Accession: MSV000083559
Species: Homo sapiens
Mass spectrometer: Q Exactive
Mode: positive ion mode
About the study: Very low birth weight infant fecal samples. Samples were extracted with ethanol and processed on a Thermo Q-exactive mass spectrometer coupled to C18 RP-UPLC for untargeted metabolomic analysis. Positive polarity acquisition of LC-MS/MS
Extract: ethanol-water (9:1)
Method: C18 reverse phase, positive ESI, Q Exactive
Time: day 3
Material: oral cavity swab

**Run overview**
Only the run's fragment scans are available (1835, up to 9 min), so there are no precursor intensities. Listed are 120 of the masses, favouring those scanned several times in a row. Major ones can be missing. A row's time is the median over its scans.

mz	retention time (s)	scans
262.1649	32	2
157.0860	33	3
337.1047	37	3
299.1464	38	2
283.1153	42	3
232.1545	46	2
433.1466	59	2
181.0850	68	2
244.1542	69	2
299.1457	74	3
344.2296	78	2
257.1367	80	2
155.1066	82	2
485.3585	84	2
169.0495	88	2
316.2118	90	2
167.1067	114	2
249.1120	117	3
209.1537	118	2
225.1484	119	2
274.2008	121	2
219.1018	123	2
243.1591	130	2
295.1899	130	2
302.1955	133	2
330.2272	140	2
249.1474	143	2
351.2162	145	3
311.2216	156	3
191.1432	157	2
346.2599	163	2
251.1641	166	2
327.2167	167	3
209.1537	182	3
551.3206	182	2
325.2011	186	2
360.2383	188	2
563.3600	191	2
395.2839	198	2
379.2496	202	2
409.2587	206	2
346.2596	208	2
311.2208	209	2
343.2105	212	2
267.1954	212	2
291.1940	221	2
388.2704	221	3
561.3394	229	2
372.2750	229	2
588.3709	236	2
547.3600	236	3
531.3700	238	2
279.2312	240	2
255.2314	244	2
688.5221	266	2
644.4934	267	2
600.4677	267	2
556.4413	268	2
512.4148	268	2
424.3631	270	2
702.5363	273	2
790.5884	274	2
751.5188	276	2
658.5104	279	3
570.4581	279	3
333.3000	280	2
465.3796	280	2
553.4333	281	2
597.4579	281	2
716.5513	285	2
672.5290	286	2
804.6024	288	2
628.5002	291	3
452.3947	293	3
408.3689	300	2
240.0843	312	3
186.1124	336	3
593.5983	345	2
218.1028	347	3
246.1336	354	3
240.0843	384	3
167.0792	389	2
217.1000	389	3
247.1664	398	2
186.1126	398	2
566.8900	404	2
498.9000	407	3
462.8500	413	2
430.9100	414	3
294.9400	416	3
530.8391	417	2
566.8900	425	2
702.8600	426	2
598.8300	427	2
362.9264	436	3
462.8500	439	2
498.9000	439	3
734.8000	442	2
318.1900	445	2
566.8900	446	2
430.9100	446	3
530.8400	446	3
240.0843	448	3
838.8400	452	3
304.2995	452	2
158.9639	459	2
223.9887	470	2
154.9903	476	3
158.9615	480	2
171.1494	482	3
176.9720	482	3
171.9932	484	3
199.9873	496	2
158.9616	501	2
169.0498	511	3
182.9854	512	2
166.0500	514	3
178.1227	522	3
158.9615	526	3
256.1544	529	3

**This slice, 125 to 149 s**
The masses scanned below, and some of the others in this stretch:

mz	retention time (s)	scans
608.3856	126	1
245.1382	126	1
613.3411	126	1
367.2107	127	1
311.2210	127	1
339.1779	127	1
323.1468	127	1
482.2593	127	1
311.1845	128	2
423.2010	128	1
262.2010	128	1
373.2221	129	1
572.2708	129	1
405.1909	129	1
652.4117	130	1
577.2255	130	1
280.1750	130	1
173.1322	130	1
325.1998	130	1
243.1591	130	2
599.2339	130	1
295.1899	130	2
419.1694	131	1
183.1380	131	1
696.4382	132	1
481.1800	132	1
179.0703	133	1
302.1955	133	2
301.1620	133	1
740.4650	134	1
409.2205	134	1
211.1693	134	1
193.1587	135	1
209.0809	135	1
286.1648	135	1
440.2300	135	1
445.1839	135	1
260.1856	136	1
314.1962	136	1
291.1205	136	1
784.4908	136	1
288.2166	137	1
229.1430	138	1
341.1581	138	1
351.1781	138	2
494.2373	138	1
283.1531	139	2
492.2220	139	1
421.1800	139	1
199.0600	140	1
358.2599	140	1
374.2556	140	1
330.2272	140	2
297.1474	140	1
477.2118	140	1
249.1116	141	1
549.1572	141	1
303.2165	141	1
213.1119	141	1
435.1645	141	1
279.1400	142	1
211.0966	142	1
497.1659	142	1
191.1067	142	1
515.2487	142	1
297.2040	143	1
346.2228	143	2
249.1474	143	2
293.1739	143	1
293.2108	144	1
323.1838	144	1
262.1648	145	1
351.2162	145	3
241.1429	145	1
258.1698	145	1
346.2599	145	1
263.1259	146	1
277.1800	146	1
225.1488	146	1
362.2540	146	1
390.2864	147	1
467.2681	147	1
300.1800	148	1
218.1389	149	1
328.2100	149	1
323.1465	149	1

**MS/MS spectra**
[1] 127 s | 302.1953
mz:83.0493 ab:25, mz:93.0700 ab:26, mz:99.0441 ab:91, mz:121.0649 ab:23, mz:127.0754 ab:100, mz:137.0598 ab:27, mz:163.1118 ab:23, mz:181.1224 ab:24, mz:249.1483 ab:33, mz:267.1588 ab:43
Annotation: Likely formula C15H24O5 ([M+NH4]+, ion C15H28NO5+).
Annotated peaks:
- 267.1588: C15H23O4+ (H2O + NH3 lost)
- 249.1483: C15H21O3+ (2 H2O + NH3 lost)
- 181.1224: C11H17O2+
- 163.1118: C11H15O+
- 137.0598: C8H9O2+
- 127.0754: C7H11O2+
- 121.0649: C8H9O+
- 99.0441: C5H7O2+
- 93.0700: C7H9+
- 83.0493: C5H7O+

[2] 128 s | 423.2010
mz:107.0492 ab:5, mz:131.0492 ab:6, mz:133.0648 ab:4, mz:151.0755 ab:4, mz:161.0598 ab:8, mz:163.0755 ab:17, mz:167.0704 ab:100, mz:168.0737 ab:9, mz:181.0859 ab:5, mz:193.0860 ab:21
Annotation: [M+H]+ of C22H30O8; best candidate, uncertain: 5,5'-Dimethoxysecoisolariciresinol, COc1cc(CC(CO)C(CO)Cc2cc(OC)c(O)c(OC)c2)cc(OC)c1O. Class: Dibenzylbutane lignans.
Annotated peaks:
- 193.0860: C11H13O3+
- 181.0859: C10H13O3+
- 167.0704: C9H11O3+
- 163.0755: C10H11O2+
- 161.0598: C10H9O2+
- 131.0492: C9H7O+
- 107.0492: C7H7O+
Candidates for C22H30O8 [M+H]+, with the chance of each:
- 5,5'-Dimethoxysecoisolariciresinol, COc1cc(CC(CO)C(CO)Cc2cc(OC)c(O)c(OC)c2)cc(OC)c1O (0.56)
- COc1cc(CC(O)C(O)CC(O)CCc2cc(OC)c(O)c(OC)c2)ccc1O (0.04)
- none of these (0.40)

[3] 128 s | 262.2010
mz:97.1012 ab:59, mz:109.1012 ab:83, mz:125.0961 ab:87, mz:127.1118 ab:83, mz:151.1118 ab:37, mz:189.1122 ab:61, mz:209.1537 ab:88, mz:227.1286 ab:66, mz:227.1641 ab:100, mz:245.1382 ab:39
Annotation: Likely formula C13H24O4 ([M+NH4]+, ion C13H28NO4+).
Annotated peaks:
- 227.1641: C13H23O3+ (H2O + NH3 lost)
- 209.1537: C13H21O2+ (2 H2O + NH3 lost)
- 189.1122: C9H17O4+ (C4H11N lost)
- 151.1118: C10H15O+
- 127.1118: C8H15O+
- 125.0961: C8H13O+
- 109.1012: C8H13+
- 97.1012: C7H13+

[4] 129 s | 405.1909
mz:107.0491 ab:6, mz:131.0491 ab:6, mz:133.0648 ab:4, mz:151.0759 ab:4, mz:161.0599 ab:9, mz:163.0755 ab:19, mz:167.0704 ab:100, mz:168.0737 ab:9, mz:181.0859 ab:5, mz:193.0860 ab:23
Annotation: Comes out with scan 2, and together they fit one molecule, C22H30O8, as [M+H]+ there and [M+H-H2O]+ here. That would make the ion C22H29O7+.
Annotated peaks:
- 193.0860: C11H13O3+
- 181.0859: C10H13O3+
- 167.0704: C9H11O3+
- 163.0755: C10H11O2+
- 161.0599: C10H9O2+
- 133.0648: C9H9O+
- 131.0491: C9H7O+
- 107.0491: C7H7O+

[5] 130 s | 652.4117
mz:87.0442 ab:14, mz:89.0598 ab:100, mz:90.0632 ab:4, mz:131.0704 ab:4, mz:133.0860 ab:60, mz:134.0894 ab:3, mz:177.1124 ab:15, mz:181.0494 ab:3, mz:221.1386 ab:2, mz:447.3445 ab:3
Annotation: Formula C28H58O15, ion [M+NH4]+. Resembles HO-PEG14-OH (OCCOCCOCCOCCOCCOCCOCCOCCOCCOCCOCCOCCOCCOCCO) but not peak for peak; possibly an isomer.
Annotated peaks:
- 221.1386: C10H21O5+
- 177.1124: C8H17O4+
- 133.0860: C6H13O3+
- 131.0704: C6H11O3+
- 89.0598: C4H9O2+
- 87.0442: C4H7O2+

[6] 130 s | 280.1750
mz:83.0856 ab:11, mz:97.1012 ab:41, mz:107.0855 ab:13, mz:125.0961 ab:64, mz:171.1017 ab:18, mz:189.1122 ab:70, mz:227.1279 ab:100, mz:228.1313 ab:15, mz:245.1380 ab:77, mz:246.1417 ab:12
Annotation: Likely formula C12H22O6 ([M+NH4]+, ion C12H26NO6+).
Annotated peaks:
- 245.1380: C12H21O5+ (H2O + NH3 lost)
- 227.1279: C12H19O4+ (2 H2O + NH3 lost)
- 189.1122: C9H17O4+ (C3H9NO2 lost)
- 171.1017: C9H15O3+
- 125.0961: C8H13O+
- 107.0855: C8H11+
- 97.1012: C7H13+
- 83.0856: C6H11+

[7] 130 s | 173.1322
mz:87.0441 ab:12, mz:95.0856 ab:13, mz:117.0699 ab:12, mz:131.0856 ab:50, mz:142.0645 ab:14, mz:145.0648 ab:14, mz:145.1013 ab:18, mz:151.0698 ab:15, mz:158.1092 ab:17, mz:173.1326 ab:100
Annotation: Ion formula C13H17+; adduct and structure open.
Annotated peaks:
- 173.1326: C13H17+ precursor
- 145.1013: C11H13+ (C2H4 lost)
- 131.0856: C10H11+ (C3H6 lost)
- 117.0699: C9H9+ (C4H8 lost)
- 95.0856: C7H11+ (C6H6 lost)

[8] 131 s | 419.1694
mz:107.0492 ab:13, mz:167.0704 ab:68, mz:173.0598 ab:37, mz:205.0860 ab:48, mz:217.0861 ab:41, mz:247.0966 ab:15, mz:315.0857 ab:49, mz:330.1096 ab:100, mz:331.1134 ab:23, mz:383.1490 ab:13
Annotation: Formula C22H26O8, ion [M+H]+. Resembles syringaresinol (COc1cc(C2OCC3C(c4cc(OC)c(O)c(OC)c4)OCC23)cc(OC)c1O) but not peak for peak; possibly an isomer. Belongs to Lignans, neolignans and related compounds > Furanoid lignans.
Annotated peaks:
- 315.0857: C17H15O6+
- 247.0966: C14H15O4+
- 217.0861: C13H13O3+
- 205.0860: C12H13O3+
- 173.0598: C11H9O2+
- 167.0704: C9H11O3+
- 107.0492: C7H7O+

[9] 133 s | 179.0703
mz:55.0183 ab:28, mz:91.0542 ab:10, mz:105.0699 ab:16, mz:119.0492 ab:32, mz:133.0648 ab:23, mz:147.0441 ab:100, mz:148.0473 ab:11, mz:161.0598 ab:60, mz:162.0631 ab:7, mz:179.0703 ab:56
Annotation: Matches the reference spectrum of Coniferyl aldehyde. Formula C10H10O3, ion [M+H]+, structure COc1cc(C=CC=O)ccc1O.
Annotated peaks:
- 179.0703: C10H11O3+ precursor
- 161.0598: C10H9O2+ (H2O lost)
- 147.0441: C9H7O2+ coumaroyl acylium
- 133.0648: C9H9O+ (CH2O2 lost)
- 119.0492: C8H7O+ (C2H4O2 lost)
- 105.0699: C8H9+ (C2H2O3 lost)
- 91.0542: C7H7+ benzyl/tropylium
- 55.0183: C3H3O+

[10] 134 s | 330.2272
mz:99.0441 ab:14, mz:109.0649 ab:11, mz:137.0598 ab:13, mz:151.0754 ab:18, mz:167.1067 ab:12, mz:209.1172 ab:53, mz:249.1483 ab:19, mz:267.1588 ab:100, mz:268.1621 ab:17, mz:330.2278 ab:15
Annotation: Likely formula C17H28O5 ([M+NH4]+, ion C17H32NO5+).
Annotated peaks:
- 330.2278: C17H32NO5+ precursor
- 267.1588: C15H23O4+
- 249.1483: C15H21O3+
- 167.1067: C10H15O2+
- 151.0754: C9H11O2+
- 137.0598: C8H9O2+
- 109.0649: C7H9O+
- 99.0441: C5H7O2+
Candidates for C17H28O5 [M+NH4]+, with the chance of each:
- Arteether, CCOC1OC2OC3(C)CCC4C(C)CCC(C1C)C24OO3 (0.23)
- none of these (0.77)

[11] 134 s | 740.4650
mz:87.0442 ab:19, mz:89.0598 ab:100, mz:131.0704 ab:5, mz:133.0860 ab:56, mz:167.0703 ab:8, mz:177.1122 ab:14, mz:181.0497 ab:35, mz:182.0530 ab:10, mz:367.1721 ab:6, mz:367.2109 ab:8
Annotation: Likely HO-PEG16-OH, OCCOCCOCCOCCOCCOCCOCCOCCOCCOCCOCCOCCOCCOCCOCCOCCO (C32H66O17, [M+NH4]+).
Annotated peaks:
- 367.2109: C20H31O6+
- 181.0497: C9H9O4+
- 177.1122: C8H17O4+ from *CCOCCOCCOCCO
- 167.0703: C9H11O3+
- 133.0860: C6H13O3+ from *CCOCCOCCO
- 131.0704: C6H11O3+
- 89.0598: C4H9O2+ from *CCOCCO
- 87.0442: C4H7O2+
Candidates for C32H66O17 [M+NH4]+, with the chance of each:
- HO-PEG16-OH, OCCOCCOCCOCCOCCOCCOCCOCCOCCOCCOCCOCCOCCOCCOCCOCCO (0.81)
- none of these (0.19)

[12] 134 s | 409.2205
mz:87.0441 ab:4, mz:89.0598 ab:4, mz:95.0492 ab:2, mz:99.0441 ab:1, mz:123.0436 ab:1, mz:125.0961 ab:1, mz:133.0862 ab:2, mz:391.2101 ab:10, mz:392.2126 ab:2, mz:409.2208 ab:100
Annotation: Likely formula C20H34O7 ([M+Na]+, ion C20H34NaO7+).
Annotated peaks:
- 409.2208: C20H34NaO7+ precursor
- 391.2101: C20H32NaO6+ (H2O lost)
- 133.0862: C6H13O3+
- 125.0961: C8H13O+
- 123.0436: C7H7O2+
- 99.0441: C5H7O2+
- 95.0492: C6H7O+
- 89.0598: C4H9O2+
- 87.0441: C4H7O2+

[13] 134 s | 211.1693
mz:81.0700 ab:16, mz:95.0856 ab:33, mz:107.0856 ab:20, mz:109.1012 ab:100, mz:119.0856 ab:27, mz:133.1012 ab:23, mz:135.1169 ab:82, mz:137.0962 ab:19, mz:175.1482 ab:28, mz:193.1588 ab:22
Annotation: Likely formula C13H22O2 ([M+H]+, ion C13H23O2+).
Annotated peaks:
- 193.1588: C13H21O+ (H2O lost)
- 175.1482: C13H19+ (2 H2O lost)
- 137.0962: C9H13O+ (C4H10O lost)
- 135.1169: C10H15+ (C3H8O2 lost)
- 133.1012: C10H13+
- 109.1012: C8H13+
- 107.0856: C8H11+
- 95.0856: C7H11+
- 81.0700: C6H9+

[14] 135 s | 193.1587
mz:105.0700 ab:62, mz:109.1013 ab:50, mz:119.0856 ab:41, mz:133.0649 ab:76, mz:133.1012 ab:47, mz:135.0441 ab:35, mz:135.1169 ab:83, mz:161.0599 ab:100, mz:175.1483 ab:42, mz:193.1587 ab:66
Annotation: Elutes with scan 13, and together they fit one molecule, C13H22O2, as [M+H]+ there and [M+H-H2O]+ here. That would make the ion C13H21O+.
Annotated peaks:
- 193.1587: C13H21O+ precursor
- 175.1483: C13H19+ (H2O lost)
- 135.1169: C10H15+ (C3H6O lost)
- 133.1012: C10H13+ (C3H8O lost)
- 119.0856: C9H11+ (C4H10O lost)
- 109.1013: C8H13+ (C5H8O lost)
- 105.0700: C8H9+ (C5H12O lost)

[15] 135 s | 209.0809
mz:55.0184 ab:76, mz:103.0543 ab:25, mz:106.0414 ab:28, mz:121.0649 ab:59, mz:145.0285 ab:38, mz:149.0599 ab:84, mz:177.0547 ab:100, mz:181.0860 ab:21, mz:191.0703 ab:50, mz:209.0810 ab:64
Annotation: Level 3: C11H12O4 | [M+H]+ | Sinapaldehyde or isomer | COc1cc(C=CC=O)cc(OC)c1O. (Phenols).
Annotated peaks:
- 209.0810: C11H13O4+ precursor
- 191.0703: C11H11O3+ (H2O lost)
- 177.0547: C10H9O3+ (CH4O lost)
- 149.0599: C9H9O2+ (C2H4O2 lost)
- 145.0285: C9H5O2+
- 121.0649: C8H9O+ (C3H4O3 lost)
- 103.0543: C8H7+
- 55.0184: C3H3O+

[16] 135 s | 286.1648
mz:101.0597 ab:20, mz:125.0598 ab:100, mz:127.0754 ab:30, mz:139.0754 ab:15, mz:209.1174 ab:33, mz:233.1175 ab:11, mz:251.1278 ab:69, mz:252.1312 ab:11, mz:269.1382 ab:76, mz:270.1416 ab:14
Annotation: Likely formula C14H20O5 ([M+NH4]+, ion C14H24NO5+).
Annotated peaks:
- 269.1382: C14H21O5+ (NH3 lost)
- 251.1278: C14H19O4+ (H2O + NH3 lost)
- 233.1175: C14H17O3+ (2 H2O + NH3 lost)
- 209.1174: C12H17O3+ (C2H7NO2 lost)
- 139.0754: C8H11O2+
- 127.0754: C7H11O2+
- 125.0598: C7H9O2+
- 101.0597: C5H9O2+
Candidates for C14H20O5 [M+NH4]+, with the chance of each:
- CC1(C2CCC(C3(C)CCC(=O)O3)O2)CCC(=O)O1 (0.47)
- none of these (0.53)

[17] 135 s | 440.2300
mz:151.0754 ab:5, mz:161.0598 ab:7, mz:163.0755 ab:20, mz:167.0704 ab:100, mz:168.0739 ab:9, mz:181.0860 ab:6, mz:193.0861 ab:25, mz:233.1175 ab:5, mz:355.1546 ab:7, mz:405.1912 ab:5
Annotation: [M+NH4]+ of C22H30O8; best candidate, uncertain: 5,5'-Dimethoxysecoisolariciresinol, COc1cc(CC(CO)C(CO)Cc2cc(OC)c(O)c(OC)c2)cc(OC)c1O.
Annotated peaks:
- 405.1912: C22H29O7+ (H2O + NH3 lost)
- 355.1546: C21H23O5+
- 233.1175: C14H17O3+
- 193.0861: C11H13O3+
- 181.0860: C10H13O3+
- 167.0704: C9H11O3+
- 163.0755: C10H11O2+
- 161.0598: C10H9O2+
- 151.0754: C9H11O2+
Candidates for C22H30O8 [M+NH4]+, with the chance of each:
- 5,5'-Dimethoxysecoisolariciresinol, COc1cc(CC(CO)C(CO)Cc2cc(OC)c(O)c(OC)c2)cc(OC)c1O (0.53)
- none of these (0.47)

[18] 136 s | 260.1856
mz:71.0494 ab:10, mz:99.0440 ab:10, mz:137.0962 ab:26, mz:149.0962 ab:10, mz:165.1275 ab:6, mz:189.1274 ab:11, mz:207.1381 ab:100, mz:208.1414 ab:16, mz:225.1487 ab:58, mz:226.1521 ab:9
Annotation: Likely formula C13H22O4 ([M+NH4]+, ion C13H26NO4+).
Annotated peaks:
- 225.1487: C13H21O3+ (H2O + NH3 lost)
- 207.1381: C13H19O2+ (2 H2O + NH3 lost)
- 189.1274: C13H17O+
- 165.1275: C11H17O+
- 149.0962: C10H13O+
- 137.0962: C9H13O+
- 99.0440: C5H7O2+
- 71.0494: C4H7O+

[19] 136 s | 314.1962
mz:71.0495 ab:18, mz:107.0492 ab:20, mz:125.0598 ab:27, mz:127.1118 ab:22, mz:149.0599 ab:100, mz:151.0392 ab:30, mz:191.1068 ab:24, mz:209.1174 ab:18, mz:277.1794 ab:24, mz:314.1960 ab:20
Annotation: Best ion formula, uncertain: C16H28NO5+.
Annotated peaks:
- 314.1960: C16H28NO5+ precursor
- 209.1174: C12H17O3+
- 151.0392: C8H7O3+
- 149.0599: C9H9O2+
- 127.1118: C8H15O+
- 125.0598: C7H9O2+
- 107.0492: C7H7O+
- 71.0495: C4H7O+

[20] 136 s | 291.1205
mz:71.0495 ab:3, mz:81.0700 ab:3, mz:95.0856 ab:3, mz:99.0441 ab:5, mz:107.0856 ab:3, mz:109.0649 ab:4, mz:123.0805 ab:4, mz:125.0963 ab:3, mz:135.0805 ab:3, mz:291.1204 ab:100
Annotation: Elutes with scan 16, and the two masses fit one molecule, C14H20O5, as [M+NH4]+ there and [M+Na]+ here. That would make the ion C14H20NaO5+.
Annotated peaks:
- 291.1204: C14H20NaO5+ precursor
- 135.0805: C9H11O+
- 125.0963: C8H13O+
- 109.0649: C7H9O+
- 107.0856: C8H11+
- 99.0441: C5H7O2+
- 95.0856: C7H11+
- 81.0700: C6H9+
- 71.0495: C4H7O+

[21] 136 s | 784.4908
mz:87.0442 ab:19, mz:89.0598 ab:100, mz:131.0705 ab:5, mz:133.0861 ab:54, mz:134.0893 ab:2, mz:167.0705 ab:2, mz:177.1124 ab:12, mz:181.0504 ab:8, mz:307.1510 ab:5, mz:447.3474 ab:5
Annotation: Likely HO-PEG17-OH, OCCOCCOCCOCCOCCOCCOCCOCCOCCOCCOCCOCCOCCOCCOCCOCCOCCO (C34H70O18, [M+NH4]+). Class: Organooxygen compounds.
Annotated peaks:
- 307.1510: C24H19+
- 181.0504: C9H9O4+
- 177.1124: C8H17O4+ from *CCOCCOCCOCCO
- 133.0861: C6H13O3+ from *CCOCCOCCO
- 131.0705: C6H11O3+
- 89.0598: C4H9O2+ from *CCOCCO
- 87.0442: C4H7O2+
Candidates for C34H70O18 [M+NH4]+, with the chance of each:
- HO-PEG17-OH, OCCOCCOCCOCCOCCOCCOCCOCCOCCOCCOCCOCCOCCOCCOCCOCCOCCO (0.86)
- none of these (0.14)

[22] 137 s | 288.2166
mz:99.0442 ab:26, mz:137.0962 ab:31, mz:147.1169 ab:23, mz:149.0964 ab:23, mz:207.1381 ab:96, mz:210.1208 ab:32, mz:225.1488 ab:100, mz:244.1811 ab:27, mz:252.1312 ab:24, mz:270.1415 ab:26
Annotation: Likely formula C15H26O4 ([M+NH4]+, ion C15H30NO4+).
Annotated peaks:
- 225.1488: C13H21O3+
- 207.1381: C13H19O2+
- 149.0964: C10H13O+
- 147.1169: C11H15+
- 137.0962: C9H13O+
- 99.0442: C5H7O2+

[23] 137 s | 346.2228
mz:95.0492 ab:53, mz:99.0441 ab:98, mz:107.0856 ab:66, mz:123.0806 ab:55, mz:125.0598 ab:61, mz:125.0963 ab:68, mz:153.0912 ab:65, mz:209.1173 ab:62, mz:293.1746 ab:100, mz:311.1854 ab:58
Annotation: Likely formula C17H28O6 ([M+NH4]+, ion C17H32NO6+).
Annotated peaks:
- 311.1854: C17H27O5+ (H2O + NH3 lost)
- 293.1746: C17H25O4+ (2 H2O + NH3 lost)
- 153.0912: C9H13O2+
- 125.0963: C8H13O+
- 125.0598: C7H9O2+
- 107.0856: C8H11+
- 99.0441: C5H7O2+
- 95.0492: C6H7O+

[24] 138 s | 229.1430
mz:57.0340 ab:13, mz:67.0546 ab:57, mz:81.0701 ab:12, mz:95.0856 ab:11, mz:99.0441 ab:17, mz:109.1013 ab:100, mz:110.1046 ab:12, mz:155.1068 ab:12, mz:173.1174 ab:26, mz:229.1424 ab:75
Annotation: Likely formula C12H20O4 ([M+H]+, ion C12H21O4+).
Annotated peaks:
- 229.1424: C12H21O4+ precursor
- 173.1174: C9H17O3+ (C3H4O lost)
- 155.1068: C9H15O2+ (C3H6O2 lost)
- 109.1013: C8H13+
- 99.0441: C5H7O2+
- 95.0856: C7H11+
- 81.0701: C6H9+
- 67.0546: C5H7+
- 57.0340: C3H5O+

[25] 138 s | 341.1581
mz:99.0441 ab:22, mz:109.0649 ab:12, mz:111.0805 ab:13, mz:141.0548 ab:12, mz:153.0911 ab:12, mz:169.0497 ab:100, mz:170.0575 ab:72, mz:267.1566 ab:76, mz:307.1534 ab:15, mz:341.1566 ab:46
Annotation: Best ion formula, uncertain: C15H26NaO7+. This ion alone may not settle the call.
Annotated peaks:
- 341.1566: C15H26NaO7+ precursor
- 267.1566: C13H24NaO4+ (C2H2O3 lost)
- 169.0497: C8H9O4+
- 153.0911: C9H13O2+
- 141.0548: C7H9O3+
- 111.0805: C7H11O+
- 109.0649: C7H9O+
- 99.0441: C5H7O2+

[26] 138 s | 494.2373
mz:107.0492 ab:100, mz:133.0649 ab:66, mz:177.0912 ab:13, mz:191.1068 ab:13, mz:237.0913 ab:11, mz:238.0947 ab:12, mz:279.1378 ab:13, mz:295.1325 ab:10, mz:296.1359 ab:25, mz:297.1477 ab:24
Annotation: Ion formula C25H36NO9+; adduct and structure open. Class: Diarylheptanoids.
Annotated peaks:
- 297.1477: C19H21O3+
- 296.1359: C11H22NO8+
- 237.0913: C16H13O2+
- 191.1068: C12H15O2+
- 177.0912: C11H13O2+
- 133.0649: C9H9O+
- 107.0492: C7H7O+

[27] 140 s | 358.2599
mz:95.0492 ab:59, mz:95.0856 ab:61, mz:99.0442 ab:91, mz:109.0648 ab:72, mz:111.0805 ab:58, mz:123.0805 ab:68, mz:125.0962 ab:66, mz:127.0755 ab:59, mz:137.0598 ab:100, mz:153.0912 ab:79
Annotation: Best ion formula, uncertain: C19H36NO5+. This scan alone may not settle the call.
Annotated peaks:
- 153.0912: C9H13O2+
- 137.0598: C8H9O2+
- 127.0755: C7H11O2+
- 125.0962: C8H13O+
- 111.0805: C7H11O+
- 109.0648: C7H9O+
- 99.0442: C5H7O2+
- 95.0856: C7H11+
- 95.0492: C6H7O+

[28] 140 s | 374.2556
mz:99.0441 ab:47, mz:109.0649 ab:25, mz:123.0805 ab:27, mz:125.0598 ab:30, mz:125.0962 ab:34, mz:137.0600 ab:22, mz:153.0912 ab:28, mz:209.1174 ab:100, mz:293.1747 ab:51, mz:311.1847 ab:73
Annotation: Likely formula C19H32O6 ([M+NH4]+, ion C19H36NO6+).
Annotated peaks:
- 311.1847: C17H27O5+
- 293.1747: C17H25O4+
- 153.0912: C9H13O2+
- 137.0600: C8H9O2+
- 125.0962: C8H13O+
- 125.0598: C7H9O2+
- 109.0649: C7H9O+
- 99.0441: C5H7O2+

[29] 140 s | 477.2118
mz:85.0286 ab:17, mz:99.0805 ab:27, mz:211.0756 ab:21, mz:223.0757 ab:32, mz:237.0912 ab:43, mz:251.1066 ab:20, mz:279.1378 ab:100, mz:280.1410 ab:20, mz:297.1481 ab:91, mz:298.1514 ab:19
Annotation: Likely formula C25H32O9 ([M+H]+, ion C25H33O9+).
Annotated peaks:
- 297.1481: C19H21O3+
- 279.1378: C19H19O2+
- 251.1066: C17H15O2+
- 237.0912: C16H13O2+
- 223.0757: C15H11O2+
- 211.0756: C14H11O2+
- 99.0805: C6H11O+
- 85.0286: C4H5O2+

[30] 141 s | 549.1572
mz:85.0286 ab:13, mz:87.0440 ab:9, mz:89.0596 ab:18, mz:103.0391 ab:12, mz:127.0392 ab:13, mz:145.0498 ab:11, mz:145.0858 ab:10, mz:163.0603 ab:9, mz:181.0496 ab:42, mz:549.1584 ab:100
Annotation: Likely formula C24H30O13 ([M+Na]+, ion C24H30NaO13+).
Annotated peaks:
- 549.1584: C24H30NaO13+ precursor
- 181.0496: C9H9O4+
- 163.0603: C6H11O5+
- 145.0858: C7H13O3+
- 145.0498: C6H9O4+
- 127.0392: C6H7O3+
- 103.0391: C4H7O3+
- 89.0596: C4H9O2+
- 87.0440: C4H7O2+
- 85.0286: C4H5O2+

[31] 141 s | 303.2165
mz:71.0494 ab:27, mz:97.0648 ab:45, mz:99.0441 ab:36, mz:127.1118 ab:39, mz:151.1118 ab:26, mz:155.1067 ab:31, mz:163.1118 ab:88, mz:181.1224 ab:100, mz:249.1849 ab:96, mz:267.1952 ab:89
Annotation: Likely formula C16H30O5 ([M+H]+, ion C16H31O5+).
Annotated peaks:
- 267.1952: C16H27O3+ (2 H2O lost)
- 249.1849: C16H25O2+ (3 H2O lost)
- 163.1118: C11H15O+
- 155.1067: C9H15O2+
- 151.1118: C10H15O+
- 127.1118: C8H15O+
- 99.0441: C5H7O2+
- 97.0648: C6H9O+
- 71.0494: C4H7O+

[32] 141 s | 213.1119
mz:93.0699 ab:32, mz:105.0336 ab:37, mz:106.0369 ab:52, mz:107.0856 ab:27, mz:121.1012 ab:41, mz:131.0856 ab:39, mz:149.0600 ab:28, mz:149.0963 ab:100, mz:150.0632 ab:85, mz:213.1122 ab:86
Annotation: Ion formula C11H17O4+; adduct and structure open. May be an in-source fragment.
Annotated peaks:
- 213.1122: C11H17O4+ precursor
- 149.0963: C10H13O+ (CH2O2 + H2O lost)
- 149.0600: C9H9O2+
- 131.0856: C10H11+
- 121.1012: C9H13+ (C2H4O4 lost)
- 107.0856: C8H11+
- 105.0336: C7H5O+
- 93.0699: C7H9+

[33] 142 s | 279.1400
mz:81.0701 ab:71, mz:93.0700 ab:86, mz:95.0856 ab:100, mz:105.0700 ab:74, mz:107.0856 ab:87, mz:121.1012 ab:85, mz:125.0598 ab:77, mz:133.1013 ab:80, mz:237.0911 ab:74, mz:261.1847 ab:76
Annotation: Ion formula C19H19O2+; adduct and structure open. This scan alone may not settle the call.
Annotated peaks:
- 237.0911: C16H13O2+ (C3H6 lost)
- 133.1013: C10H13+
- 125.0598: C7H9O2+
- 121.1012: C9H13+
- 107.0856: C8H11+
- 105.0700: C8H9+
- 95.0856: C7H11+
- 93.0700: C7H9+
- 81.0701: C6H9+

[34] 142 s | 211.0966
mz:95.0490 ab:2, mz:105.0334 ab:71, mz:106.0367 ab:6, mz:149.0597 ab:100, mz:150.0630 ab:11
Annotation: Tentatively 2-(2-Hydroxyethoxy)ethyl benzoate, O=C(OCCOCCO)c1ccccc1 or a related isomer (C11H14O4, [M+H]+).
Annotated peaks:
- 149.0597: C9H9O2+ (C2H6O2 lost)
- 105.0334: C7H5O+
Candidates for C11H14O4 [M+H]+, with the chance of each:
- 2-(2-Hydroxyethoxy)ethyl benzoate, O=C(OCCOCCO)c1ccccc1 (0.44)
- none of these (0.56)

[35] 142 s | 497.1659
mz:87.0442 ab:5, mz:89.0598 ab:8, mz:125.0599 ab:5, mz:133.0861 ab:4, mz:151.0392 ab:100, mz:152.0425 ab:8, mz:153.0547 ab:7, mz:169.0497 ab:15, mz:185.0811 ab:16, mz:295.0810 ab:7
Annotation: Tentatively COc1cc(C(=O)OCC2OC(Oc3cc(OC)c(OC)c(OC)c3)C(O)C(O)C2O)ccc1O or a related isomer (C23H28O12, [M+H]+).
Annotated peaks:
- 295.0810: C14H15O7+
- 185.0811: C9H13O4+
- 169.0497: C8H9O4+
- 153.0547: C8H9O3+
- 151.0392: C8H7O3+
- 125.0599: C7H9O2+
- 89.0598: C4H9O2+
- 87.0442: C4H7O2+

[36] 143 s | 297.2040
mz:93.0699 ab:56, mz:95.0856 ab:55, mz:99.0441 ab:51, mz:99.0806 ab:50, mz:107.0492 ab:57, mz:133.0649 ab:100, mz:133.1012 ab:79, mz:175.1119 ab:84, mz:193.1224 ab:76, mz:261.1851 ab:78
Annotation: Likely formula C17H28O4 ([M+H]+, ion C17H29O4+).
Annotated peaks:
- 261.1851: C17H25O2+ (2 H2O lost)
- 193.1224: C12H17O2+
- 133.1012: C10H13+
- 133.0649: C9H9O+
- 107.0492: C7H7O+
- 99.0806: C6H11O+
- 99.0441: C5H7O2+
- 95.0856: C7H11+
- 93.0699: C7H9+
Candidates for C17H28O4 [M+H]+, with the chance of each:
- Albocycline K3, CC1=CC=CC(C)(O)CCC(=O)OC(C)C(C)CCC1O (0.11)
- 2,3-dihydrocineromycin B, CC1=CCCC(C)C(C)OC(=O)CCC(C)(O)C=CC1O (0.07)
- none of these (0.82)

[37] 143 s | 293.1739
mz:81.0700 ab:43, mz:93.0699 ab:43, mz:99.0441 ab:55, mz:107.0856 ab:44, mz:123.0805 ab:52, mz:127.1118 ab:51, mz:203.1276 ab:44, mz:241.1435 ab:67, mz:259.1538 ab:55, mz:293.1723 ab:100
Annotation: Appears at about the same time as scan 23, and the two masses fit one molecule, C17H28O6, as [M+NH4]+ there and [M+H-2H2O]+ here. That would make the ion C17H25O4+.
Annotated peaks:
- 293.1723: C17H25O4+ precursor
- 241.1435: C13H21O4+ (C4H4 lost)
- 203.1276: C10H19O4+ (C7H6 lost)
- 127.1118: C8H15O+
- 107.0856: C8H11+
- 99.0441: C5H7O2+
- 93.0699: C7H9+
- 81.0700: C6H9+

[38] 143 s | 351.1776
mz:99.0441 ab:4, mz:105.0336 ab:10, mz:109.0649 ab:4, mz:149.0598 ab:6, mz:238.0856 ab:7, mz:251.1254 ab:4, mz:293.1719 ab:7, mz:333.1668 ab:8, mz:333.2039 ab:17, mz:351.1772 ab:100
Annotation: Comes out with scan 23, and together they fit one molecule, C17H28O6, as [M+NH4]+ there and [M+Na]+ here. That would make the ion C17H28NaO6+.
Annotated peaks:
- 351.1772: C17H28NaO6+ precursor
- 333.1668: C17H26NaO5+ (H2O lost)
- 293.1719: C15H26NaO4+ (C2H2O2 lost)
- 251.1254: C12H20NaO4+
- 149.0598: C9H9O2+
- 109.0649: C7H9O+
- 105.0336: C7H5O+
- 99.0441: C5H7O2+

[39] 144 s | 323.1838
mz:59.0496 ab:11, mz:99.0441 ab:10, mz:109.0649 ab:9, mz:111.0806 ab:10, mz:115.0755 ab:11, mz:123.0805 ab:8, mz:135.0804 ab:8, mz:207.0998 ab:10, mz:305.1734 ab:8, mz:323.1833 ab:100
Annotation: Ion formula C18H27O5+; adduct and structure open. This scan alone may not settle the call.
Annotated peaks:
- 323.1833: C18H27O5+ precursor
- 305.1734: C18H25O4+ (H2O lost)
- 207.0998: C12H15O3+
- 135.0804: C9H11O+
- 115.0755: C6H11O2+
- 111.0806: C7H11O+
- 109.0649: C7H9O+
- 99.0441: C5H7O2+
- 59.0496: C3H7O+

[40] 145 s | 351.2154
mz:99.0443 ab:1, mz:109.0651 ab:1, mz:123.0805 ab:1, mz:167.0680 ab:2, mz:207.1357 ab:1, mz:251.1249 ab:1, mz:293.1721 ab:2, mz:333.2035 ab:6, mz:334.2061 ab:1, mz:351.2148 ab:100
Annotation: Best ion formula, uncertain: C18H32NaO5+.
Annotated peaks:
- 351.2148: C18H32NaO5+ precursor
- 333.2035: C18H30NaO4+ (H2O lost)
- 293.1721: C15H26NaO4+ (C3H6O lost)
- 251.1249: C12H20NaO4+
- 207.1357: C11H20NaO2+
- 167.0680: C7H12NaO3+
- 109.0651: C7H9O+
- 99.0443: C5H7O2+

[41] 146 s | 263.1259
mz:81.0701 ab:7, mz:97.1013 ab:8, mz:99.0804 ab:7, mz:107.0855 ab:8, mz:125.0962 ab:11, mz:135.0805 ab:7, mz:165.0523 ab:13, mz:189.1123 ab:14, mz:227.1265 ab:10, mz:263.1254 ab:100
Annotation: Likely formula C13H20O4 ([M+Na]+, ion C13H20NaO4+).
Annotated peaks:
- 263.1254: C13H20NaO4+ precursor
- 189.1123: C9H17O4+ (C4H3Na lost)
- 165.0523: C7H10NaO3+ (C6H10O lost)
- 135.0805: C9H11O+
- 125.0962: C8H13O+
- 107.0855: C8H11+
- 99.0804: C6H11O+
- 97.1013: C7H13+
- 81.0701: C6H9+

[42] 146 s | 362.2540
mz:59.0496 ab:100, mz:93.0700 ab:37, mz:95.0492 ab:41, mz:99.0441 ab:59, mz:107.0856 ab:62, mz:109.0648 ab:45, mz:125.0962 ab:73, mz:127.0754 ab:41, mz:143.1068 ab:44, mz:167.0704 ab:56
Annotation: Likely formula C18H32O6 ([M+NH4]+, ion C18H36NO6+). This scan alone may not settle the call.
Annotated peaks:
- 167.0704: C9H11O3+
- 143.1068: C8H15O2+
- 127.0754: C7H11O2+
- 125.0962: C8H13O+
- 109.0648: C7H9O+
- 107.0856: C8H11+
- 99.0441: C5H7O2+
- 95.0492: C6H7O+
- 93.0700: C7H9+
- 59.0496: C3H7O+

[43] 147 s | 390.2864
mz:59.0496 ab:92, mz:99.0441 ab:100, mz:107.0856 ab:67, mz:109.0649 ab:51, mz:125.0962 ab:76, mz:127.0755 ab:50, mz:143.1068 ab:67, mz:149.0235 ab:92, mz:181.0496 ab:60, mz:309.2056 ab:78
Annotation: Ion formula C20H40NO6+; adduct and structure open. This scan alone may not settle the call.
Annotated peaks:
- 309.2056: C18H29O4+
- 181.0496: C9H9O4+
- 149.0235: C8H5O3+
- 143.1068: C8H15O2+
- 127.0755: C7H11O2+
- 125.0962: C8H13O+
- 109.0649: C7H9O+
- 107.0856: C8H11+
- 99.0441: C5H7O2+
- 59.0496: C3H7O+

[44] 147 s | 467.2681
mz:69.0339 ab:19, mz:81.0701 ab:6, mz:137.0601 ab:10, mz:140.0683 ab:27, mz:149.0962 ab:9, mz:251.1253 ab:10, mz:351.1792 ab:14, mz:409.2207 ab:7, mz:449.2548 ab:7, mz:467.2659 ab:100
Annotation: Fragments with one fitting formula: 81.0701 C6H9+.

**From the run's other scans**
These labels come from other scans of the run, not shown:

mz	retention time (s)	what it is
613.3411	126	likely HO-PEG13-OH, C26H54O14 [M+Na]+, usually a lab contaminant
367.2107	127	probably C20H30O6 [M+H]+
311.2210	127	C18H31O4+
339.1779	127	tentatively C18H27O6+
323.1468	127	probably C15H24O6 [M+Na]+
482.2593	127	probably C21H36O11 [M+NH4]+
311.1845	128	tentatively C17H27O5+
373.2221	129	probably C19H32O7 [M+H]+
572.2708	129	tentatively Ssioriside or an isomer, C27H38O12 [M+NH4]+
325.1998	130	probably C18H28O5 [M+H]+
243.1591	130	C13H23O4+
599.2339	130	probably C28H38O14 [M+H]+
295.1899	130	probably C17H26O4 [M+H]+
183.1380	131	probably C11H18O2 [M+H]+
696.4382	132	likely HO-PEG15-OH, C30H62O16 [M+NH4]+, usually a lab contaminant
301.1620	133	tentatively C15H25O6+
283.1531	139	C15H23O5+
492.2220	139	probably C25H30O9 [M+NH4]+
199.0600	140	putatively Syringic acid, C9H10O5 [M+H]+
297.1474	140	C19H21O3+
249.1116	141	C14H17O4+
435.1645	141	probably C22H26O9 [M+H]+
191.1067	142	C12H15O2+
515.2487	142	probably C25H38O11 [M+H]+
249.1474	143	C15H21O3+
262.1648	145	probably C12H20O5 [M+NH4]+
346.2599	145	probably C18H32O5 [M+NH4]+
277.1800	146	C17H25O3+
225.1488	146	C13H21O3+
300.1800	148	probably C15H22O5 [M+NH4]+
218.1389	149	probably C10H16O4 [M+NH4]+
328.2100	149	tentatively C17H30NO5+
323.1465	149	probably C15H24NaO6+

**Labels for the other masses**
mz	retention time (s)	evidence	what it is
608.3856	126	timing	probably [M+NH4]+ of the molecule that gives 613.3411 (likely HO-PEG13-OH), usually a lab contaminant
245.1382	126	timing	probably [M+H-H2O]+ of the molecule that gives 280.1750 (C12H22O6)
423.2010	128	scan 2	tentatively 5,5'-Dimethoxysecoisolariciresinol, C22H30O8 [M+H]+
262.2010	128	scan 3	probably C13H24O4 [M+NH4]+
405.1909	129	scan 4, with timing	probably [M+H-H2O]+ of the molecule that gives 423.2010 (tentatively 5,5'-Dimethoxysecoisolariciresinol)
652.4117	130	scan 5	tentatively HO-PEG14-OH or an isomer, C28H58O15 [M+NH4]+, usually a lab contaminant
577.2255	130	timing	probably [M+Na]+ of the molecule that gives 572.2708 (tentatively Ssioriside or an isomer)
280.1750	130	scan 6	probably C12H22O6 [M+NH4]+
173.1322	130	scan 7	C13H17+
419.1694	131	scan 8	tentatively syringaresinol or an isomer, C22H26O8 [M+H]+
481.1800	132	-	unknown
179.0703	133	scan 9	putatively Coniferyl aldehyde, C10H10O3 [M+H]+
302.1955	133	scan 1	probably C15H24O5 [M+NH4]+
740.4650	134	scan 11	likely HO-PEG16-OH, C32H66O17 [M+NH4]+, usually a lab contaminant
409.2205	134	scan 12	probably C20H34O7 [M+Na]+
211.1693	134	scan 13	probably C13H22O2 [M+H]+
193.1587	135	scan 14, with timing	probably [M+H-H2O]+ of the molecule that gives 211.1693 (C13H22O2)
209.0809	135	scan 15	tentatively Sinapaldehyde or an isomer, C11H12O4 [M+H]+
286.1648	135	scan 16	probably C14H20O5 [M+NH4]+
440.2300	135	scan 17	tentatively 5,5'-Dimethoxysecoisolariciresinol, C22H30O8 [M+NH4]+
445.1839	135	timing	probably [M+Na]+ of the molecule that gives 440.2300 (tentatively 5,5'-Dimethoxysecoisolariciresinol)
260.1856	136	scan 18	probably C13H22O4 [M+NH4]+
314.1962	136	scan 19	tentatively C16H28NO5+
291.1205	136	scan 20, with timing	probably [M+Na]+ of the molecule that gives 286.1648 (C14H20O5)
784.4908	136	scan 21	likely HO-PEG17-OH, C34H70O18 [M+NH4]+, usually a lab contaminant
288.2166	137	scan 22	probably C15H26O4 [M+NH4]+
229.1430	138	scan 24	probably C12H20O4 [M+H]+
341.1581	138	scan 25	tentatively C15H26NaO7+
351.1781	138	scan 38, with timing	probably [M+Na]+ of the molecule that gives 346.2228 (C17H28O6)
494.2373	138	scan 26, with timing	probably [M+NH4]+ of the molecule that gives 477.2118 (C25H32O9)
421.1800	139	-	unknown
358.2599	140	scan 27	tentatively C19H36NO5+
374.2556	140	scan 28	probably C19H32O6 [M+NH4]+
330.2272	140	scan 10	probably C17H28O5 [M+NH4]+
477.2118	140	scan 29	probably C25H32O9 [M+H]+
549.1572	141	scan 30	probably C24H30O13 [M+Na]+
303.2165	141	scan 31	probably C16H30O5 [M+H]+
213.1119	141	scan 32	C11H17O4+
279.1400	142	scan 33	probably C19H19O2+
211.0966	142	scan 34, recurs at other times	tentatively 2-(2-Hydroxyethoxy)ethyl benzoate or an isomer, C11H14O4 [M+H]+, usually a lab contaminant (perhaps background, or a peak's tail)
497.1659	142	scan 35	tentatively COc1cc(C(=O)OCC2OC(Oc3cc(OC)c(OC)c(OC)c3)C(O)C(O)C2O)ccc1O or an isomer, C23H28O12 [M+H]+
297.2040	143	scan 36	probably C17H28O4 [M+H]+
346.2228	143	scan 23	probably C17H28O6 [M+NH4]+
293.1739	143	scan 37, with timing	probably [M+H-2H2O]+ of the molecule that gives 346.2228 (C17H28O6)
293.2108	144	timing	probably [M+H-2H2O]+ of the molecule that gives 346.2599 (C18H32O5)
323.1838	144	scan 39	probably C18H27O5+
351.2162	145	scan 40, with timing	probably [M+Na]+ of the molecule that gives 346.2599 (C18H32O5)
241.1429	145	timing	probably [M+H]+ of the molecule that gives 263.1259 (C13H20O4)
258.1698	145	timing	probably [M+NH4]+ of the molecule that gives 263.1259 (C13H20O4)
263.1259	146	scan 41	probably C13H20O4 [M+Na]+
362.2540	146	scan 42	probably C18H32O6 [M+NH4]+
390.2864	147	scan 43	probably C20H40NO6+
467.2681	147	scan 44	unknown

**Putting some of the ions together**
- At 126 s, 2 masses probably come from one molecule, likely HO-PEG13-OH (C26H54O14), usually a lab contaminant: 613.3411 [M+Na]+ and 608.3856 [M+NH4]+.
- At 128 s, 2 masses probably come from one molecule, tentatively 5,5'-Dimethoxysecoisolariciresinol (C22H30O8): 423.2010 [M+H]+ and 405.1909 [M+H-H2O]+.
- At 129 s, 2 masses probably come from one molecule, tentatively Ssioriside or an isomer (C27H38O12): 572.2708 [M+NH4]+ and 577.2255 [M+Na]+.
- At 130 s, 2 masses probably come from one molecule, C12H22O6: 280.1750 [M+NH4]+ and 245.1382 [M+H-H2O]+.
- At 134 s, 2 masses probably come from one molecule, C13H22O2: 211.1693 [M+H]+ and 193.1587 [M+H-H2O]+.
- At 135 s, 2 masses probably come from one molecule, C14H20O5: 286.1648 [M+NH4]+ and 291.1205 [M+Na]+.
- At 135 s, 2 masses probably come from one molecule, tentatively 5,5'-Dimethoxysecoisolariciresinol (C22H30O8): 440.2300 [M+NH4]+ and 445.1839 [M+Na]+.
- At 140 s, 2 masses probably come from one molecule, C25H32O9: 477.2118 [M+H]+ and 494.2373 [M+NH4]+.
- At 143 s, 3 masses probably come from one molecule, C17H28O6: 346.2228 [M+NH4]+, 351.1781 [M+Na]+ and 293.1739 [M+H-2H2O]+.
- At 145 s, 3 masses probably come from one molecule, C18H32O5: 346.2599 [M+NH4]+, 351.2162 [M+Na]+ and 293.2108 [M+H-2H2O]+.
- At 146 s, 3 masses probably come from one molecule, C13H20O4: 263.1259 [M+Na]+, 241.1429 [M+H]+ and 258.1698 [M+NH4]+.